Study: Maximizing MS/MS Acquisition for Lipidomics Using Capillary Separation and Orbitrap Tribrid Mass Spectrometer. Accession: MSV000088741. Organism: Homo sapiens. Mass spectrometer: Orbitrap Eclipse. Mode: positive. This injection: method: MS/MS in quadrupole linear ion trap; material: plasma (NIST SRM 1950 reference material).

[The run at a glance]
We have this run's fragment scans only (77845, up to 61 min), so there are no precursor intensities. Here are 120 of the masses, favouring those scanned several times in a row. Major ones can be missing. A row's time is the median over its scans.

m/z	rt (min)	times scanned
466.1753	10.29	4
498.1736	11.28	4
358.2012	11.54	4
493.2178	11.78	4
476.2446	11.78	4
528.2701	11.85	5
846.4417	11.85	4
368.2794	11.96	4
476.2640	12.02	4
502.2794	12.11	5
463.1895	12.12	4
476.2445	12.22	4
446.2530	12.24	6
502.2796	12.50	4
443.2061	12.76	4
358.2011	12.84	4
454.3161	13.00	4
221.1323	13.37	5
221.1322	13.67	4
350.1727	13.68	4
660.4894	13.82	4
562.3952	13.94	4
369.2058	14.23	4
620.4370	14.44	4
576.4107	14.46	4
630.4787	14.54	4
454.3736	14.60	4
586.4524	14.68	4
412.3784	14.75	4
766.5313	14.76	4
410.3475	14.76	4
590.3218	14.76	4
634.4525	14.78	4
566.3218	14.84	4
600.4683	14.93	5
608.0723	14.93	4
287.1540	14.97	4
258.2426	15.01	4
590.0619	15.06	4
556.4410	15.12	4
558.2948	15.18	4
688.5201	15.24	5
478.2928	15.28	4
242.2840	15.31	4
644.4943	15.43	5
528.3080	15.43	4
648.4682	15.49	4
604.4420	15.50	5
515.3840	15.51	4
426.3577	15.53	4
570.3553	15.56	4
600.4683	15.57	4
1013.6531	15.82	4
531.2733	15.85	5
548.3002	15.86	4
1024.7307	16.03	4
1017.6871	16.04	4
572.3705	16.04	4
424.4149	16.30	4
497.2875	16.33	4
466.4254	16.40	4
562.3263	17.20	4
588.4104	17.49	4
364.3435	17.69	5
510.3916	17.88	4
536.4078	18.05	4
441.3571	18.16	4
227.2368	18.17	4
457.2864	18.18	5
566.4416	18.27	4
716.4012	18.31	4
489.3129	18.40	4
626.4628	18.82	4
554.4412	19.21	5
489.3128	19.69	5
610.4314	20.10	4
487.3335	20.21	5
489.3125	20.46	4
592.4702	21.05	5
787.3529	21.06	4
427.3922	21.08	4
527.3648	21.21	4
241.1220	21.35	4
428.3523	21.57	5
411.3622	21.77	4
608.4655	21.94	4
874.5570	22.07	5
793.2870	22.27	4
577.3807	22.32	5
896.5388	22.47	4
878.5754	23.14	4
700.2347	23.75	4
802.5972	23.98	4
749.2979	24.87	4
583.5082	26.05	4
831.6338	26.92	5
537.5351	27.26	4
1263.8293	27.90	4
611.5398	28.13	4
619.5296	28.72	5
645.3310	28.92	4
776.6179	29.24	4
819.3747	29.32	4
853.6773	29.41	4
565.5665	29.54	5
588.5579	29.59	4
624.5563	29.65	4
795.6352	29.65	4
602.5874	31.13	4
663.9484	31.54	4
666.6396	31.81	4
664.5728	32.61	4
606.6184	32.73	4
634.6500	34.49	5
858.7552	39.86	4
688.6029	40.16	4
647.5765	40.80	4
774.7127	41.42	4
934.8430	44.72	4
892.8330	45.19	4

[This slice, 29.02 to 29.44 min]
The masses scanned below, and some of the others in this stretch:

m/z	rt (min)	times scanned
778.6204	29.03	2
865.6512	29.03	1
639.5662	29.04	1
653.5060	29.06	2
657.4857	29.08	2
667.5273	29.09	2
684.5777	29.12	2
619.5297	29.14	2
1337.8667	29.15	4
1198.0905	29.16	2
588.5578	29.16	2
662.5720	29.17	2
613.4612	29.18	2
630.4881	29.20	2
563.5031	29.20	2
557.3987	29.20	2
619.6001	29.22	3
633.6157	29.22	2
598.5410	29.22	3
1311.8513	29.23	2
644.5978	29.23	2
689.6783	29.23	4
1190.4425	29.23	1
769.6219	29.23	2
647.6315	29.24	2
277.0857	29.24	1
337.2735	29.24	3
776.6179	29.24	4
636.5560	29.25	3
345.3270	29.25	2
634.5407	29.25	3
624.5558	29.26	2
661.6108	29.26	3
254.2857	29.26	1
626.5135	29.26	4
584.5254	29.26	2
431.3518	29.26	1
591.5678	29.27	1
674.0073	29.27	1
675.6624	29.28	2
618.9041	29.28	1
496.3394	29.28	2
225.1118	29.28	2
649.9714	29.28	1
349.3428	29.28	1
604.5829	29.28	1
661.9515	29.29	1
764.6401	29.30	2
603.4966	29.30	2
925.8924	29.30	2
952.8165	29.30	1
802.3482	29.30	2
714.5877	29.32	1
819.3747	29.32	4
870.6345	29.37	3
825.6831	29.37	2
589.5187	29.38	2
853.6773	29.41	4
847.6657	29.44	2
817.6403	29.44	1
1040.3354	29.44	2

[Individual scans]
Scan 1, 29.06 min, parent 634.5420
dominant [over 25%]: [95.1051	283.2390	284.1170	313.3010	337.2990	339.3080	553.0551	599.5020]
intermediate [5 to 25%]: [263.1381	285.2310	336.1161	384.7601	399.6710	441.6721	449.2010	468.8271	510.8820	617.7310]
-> Mass differences fit H2O + NH3 to 599.5020.

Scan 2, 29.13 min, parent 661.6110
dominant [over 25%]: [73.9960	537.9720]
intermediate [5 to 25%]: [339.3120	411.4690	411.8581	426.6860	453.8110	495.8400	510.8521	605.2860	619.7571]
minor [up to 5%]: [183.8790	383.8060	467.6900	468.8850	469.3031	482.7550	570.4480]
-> Likely inorganic or metal-containing ion. (p = 0.65)

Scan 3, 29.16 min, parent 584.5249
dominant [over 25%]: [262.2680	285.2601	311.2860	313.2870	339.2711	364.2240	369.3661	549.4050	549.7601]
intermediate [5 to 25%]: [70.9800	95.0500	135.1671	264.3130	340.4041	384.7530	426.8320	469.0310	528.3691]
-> Ion formula probably C35H70NO5+.

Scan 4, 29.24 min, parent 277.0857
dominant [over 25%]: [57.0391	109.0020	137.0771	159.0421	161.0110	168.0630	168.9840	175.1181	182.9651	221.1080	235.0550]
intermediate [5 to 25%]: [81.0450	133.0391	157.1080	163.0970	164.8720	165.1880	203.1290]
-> No annotation.

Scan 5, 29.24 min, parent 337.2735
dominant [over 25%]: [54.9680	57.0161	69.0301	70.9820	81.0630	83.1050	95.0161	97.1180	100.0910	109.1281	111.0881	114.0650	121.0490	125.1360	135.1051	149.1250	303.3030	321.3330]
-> Ion formula probably C21H37O3+. Much of the strong signal is not assigned to this ion.

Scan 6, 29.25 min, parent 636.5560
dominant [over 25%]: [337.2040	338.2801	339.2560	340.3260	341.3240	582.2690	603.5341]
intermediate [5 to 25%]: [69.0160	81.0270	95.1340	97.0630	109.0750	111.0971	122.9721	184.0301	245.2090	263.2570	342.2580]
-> Ion formula probably C39H74NO5+.

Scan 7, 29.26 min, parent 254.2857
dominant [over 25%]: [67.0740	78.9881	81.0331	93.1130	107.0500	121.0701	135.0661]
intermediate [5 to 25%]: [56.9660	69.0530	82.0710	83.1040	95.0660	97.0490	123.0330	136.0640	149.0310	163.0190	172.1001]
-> Unassigned.

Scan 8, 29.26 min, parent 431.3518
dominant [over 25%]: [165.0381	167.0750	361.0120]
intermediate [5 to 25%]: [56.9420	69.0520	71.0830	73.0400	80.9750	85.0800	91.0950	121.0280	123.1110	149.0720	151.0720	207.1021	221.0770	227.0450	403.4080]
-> Ion formula probably C28H47O3+. Much of the strong signal is not assigned to this ion.

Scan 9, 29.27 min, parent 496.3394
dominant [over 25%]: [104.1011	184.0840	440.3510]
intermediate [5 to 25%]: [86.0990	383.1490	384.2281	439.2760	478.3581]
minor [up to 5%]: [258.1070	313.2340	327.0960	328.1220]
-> Ion formula probably C24H51NO7P+. Much of the strong signal is not assigned to this ion.

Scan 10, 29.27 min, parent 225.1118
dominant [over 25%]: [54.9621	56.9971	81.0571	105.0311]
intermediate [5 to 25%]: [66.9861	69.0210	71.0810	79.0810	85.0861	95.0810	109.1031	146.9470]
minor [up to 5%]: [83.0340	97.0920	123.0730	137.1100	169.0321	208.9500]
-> The ion is C12H17O4+. This scan alone may not settle the call.

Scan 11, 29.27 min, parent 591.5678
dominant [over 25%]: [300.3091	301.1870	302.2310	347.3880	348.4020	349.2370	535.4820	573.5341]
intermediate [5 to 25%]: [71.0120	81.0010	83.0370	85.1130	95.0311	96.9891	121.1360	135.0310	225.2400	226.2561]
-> Unassigned.

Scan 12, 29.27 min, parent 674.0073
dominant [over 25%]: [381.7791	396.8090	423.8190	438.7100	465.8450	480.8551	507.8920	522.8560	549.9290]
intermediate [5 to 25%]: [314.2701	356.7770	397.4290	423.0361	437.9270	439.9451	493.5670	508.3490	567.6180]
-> Likely inorganic or metal-containing ion. (p = 0.65)

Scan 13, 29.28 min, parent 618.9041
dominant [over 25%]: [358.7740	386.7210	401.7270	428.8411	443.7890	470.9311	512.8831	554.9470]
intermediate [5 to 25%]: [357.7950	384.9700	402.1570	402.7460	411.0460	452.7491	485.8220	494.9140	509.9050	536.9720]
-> Likely inorganic or metal-containing ion. (p = 0.65)

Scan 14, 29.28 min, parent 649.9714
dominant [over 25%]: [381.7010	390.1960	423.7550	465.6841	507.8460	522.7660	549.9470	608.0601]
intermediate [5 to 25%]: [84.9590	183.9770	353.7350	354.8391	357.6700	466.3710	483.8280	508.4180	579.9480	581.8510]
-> Likely inorganic or metal-containing ion. (p = 0.65)

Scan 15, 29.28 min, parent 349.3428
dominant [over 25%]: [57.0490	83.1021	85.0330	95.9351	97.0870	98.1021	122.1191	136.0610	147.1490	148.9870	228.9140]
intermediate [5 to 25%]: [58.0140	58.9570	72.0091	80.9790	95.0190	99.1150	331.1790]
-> Unknown.

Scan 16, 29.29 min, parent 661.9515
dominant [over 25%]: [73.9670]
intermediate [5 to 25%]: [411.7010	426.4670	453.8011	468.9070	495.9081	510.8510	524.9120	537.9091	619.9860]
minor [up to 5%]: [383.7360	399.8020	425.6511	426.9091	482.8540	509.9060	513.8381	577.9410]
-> Likely inorganic or metal-containing ion. (p = 0.65)

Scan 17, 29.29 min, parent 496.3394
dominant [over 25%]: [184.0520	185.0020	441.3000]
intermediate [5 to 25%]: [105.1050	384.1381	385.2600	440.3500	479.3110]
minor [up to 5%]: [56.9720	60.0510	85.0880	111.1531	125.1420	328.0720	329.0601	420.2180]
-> The ion is C24H51NO7P+. (p = 0.96). Class: Glycerophospholipids. This scan alone may not settle the call.
Annotated peaks: 440.3500 C22H51NO5P+ loss of C2O2 | 441.3000 C24H44NO4P+• | 479.3110 C24H48O7P+ loss of NH3

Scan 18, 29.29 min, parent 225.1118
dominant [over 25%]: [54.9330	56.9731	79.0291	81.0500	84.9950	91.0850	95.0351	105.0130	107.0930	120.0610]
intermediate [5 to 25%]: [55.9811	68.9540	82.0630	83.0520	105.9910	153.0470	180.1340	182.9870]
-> The ion is C12H17O4+. This scan alone may not settle the call. Much of the strong signal is not assigned to this ion.

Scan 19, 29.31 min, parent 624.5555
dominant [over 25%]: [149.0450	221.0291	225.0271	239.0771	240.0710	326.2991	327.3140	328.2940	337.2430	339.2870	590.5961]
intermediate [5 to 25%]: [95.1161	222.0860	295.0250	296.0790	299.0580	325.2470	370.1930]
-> The ion is C38H74NO5+. This scan alone may not settle the call. Much of the strong signal is not assigned to this ion.

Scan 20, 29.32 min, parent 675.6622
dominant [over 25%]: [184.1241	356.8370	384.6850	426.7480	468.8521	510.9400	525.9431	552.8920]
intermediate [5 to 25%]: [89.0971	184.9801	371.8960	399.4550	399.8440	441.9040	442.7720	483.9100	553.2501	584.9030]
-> Likely inorganic or metal-containing ion. (p = 0.65)

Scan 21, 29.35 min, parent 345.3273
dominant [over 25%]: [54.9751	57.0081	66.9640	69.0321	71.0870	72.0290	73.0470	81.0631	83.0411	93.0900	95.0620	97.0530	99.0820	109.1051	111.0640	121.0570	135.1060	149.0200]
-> No annotation.

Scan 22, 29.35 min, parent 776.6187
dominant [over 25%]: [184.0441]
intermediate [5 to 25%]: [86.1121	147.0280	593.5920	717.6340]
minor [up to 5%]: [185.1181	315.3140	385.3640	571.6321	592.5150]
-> Ion formula probably C43H87NO8P+. This scan alone may not settle the call.

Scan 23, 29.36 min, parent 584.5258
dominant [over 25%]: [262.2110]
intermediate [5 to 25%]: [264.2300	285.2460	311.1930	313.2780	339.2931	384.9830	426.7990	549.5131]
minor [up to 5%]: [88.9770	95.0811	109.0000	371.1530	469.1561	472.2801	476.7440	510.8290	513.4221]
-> Ion formula probably C35H70NO5+. Much of the strong signal is not assigned to this ion.

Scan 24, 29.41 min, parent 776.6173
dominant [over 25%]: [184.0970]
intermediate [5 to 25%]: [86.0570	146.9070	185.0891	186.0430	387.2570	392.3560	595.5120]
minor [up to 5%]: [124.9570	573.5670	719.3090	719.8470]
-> Likely the lipid PC 35:0 (C43H86NO8P, [M+H]+). This scan alone may not settle the call. (p = 0.88).
Annotated peaks: 184.0970 C9H14NO3+

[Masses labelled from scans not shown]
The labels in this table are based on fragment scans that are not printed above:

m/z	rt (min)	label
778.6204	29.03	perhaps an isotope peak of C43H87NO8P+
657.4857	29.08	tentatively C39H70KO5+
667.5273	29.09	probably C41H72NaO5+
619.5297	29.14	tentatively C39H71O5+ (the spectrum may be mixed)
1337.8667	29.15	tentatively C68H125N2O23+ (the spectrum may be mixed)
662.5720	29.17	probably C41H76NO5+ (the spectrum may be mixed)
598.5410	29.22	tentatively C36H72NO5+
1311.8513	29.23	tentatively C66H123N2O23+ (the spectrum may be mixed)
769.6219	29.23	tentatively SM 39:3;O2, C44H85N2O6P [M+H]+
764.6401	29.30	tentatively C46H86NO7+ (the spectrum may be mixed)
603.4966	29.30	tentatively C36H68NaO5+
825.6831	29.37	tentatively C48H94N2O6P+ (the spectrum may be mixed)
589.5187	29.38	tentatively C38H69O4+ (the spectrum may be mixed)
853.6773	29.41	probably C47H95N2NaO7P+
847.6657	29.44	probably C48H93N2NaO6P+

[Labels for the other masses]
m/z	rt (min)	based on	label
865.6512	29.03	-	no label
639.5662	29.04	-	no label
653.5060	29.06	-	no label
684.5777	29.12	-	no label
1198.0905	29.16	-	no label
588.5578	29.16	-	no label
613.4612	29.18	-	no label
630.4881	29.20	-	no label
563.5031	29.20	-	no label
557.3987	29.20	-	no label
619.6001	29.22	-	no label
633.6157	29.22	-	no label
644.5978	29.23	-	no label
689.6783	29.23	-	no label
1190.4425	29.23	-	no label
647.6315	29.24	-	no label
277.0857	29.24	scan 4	no label
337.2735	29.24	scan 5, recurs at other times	tentatively C21H37O3+ (the spectrum may be mixed) (perhaps background, or a peak's tail)
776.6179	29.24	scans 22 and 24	likely PC 35:0, C43H86NO8P [M+H]+
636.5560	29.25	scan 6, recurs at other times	tentatively C39H74NO5+ (perhaps background, or a peak's tail)
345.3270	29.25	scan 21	no label
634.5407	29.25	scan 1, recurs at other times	no label (perhaps background, or a peak's tail)
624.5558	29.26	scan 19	probably C38H74NO5+ (the spectrum may be mixed)
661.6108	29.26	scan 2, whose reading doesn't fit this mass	no label
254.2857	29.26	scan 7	no label
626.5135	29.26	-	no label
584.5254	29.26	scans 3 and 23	tentatively C35H70NO5+
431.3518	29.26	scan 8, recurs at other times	tentatively C28H47O3+ (the spectrum may be mixed) (perhaps background, or a peak's tail)
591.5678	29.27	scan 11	no label
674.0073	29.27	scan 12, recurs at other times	probably an inorganic or metal-containing ion (perhaps background, or a peak's tail)
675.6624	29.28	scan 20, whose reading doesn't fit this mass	no label
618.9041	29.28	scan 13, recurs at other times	probably an inorganic or metal-containing ion (perhaps background, or a peak's tail)
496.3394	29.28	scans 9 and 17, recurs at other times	tentatively C24H51NO7P+ (the spectrum may be mixed) (perhaps background, or a peak's tail)
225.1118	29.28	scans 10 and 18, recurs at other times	probably C12H17O4+ (perhaps background, or a peak's tail)
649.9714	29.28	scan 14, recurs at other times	probably an inorganic or metal-containing ion (perhaps background, or a peak's tail)
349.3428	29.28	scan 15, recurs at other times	no label (perhaps background, or a peak's tail)
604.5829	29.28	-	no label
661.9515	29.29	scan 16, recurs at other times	probably an inorganic or metal-containing ion (perhaps background, or a peak's tail)
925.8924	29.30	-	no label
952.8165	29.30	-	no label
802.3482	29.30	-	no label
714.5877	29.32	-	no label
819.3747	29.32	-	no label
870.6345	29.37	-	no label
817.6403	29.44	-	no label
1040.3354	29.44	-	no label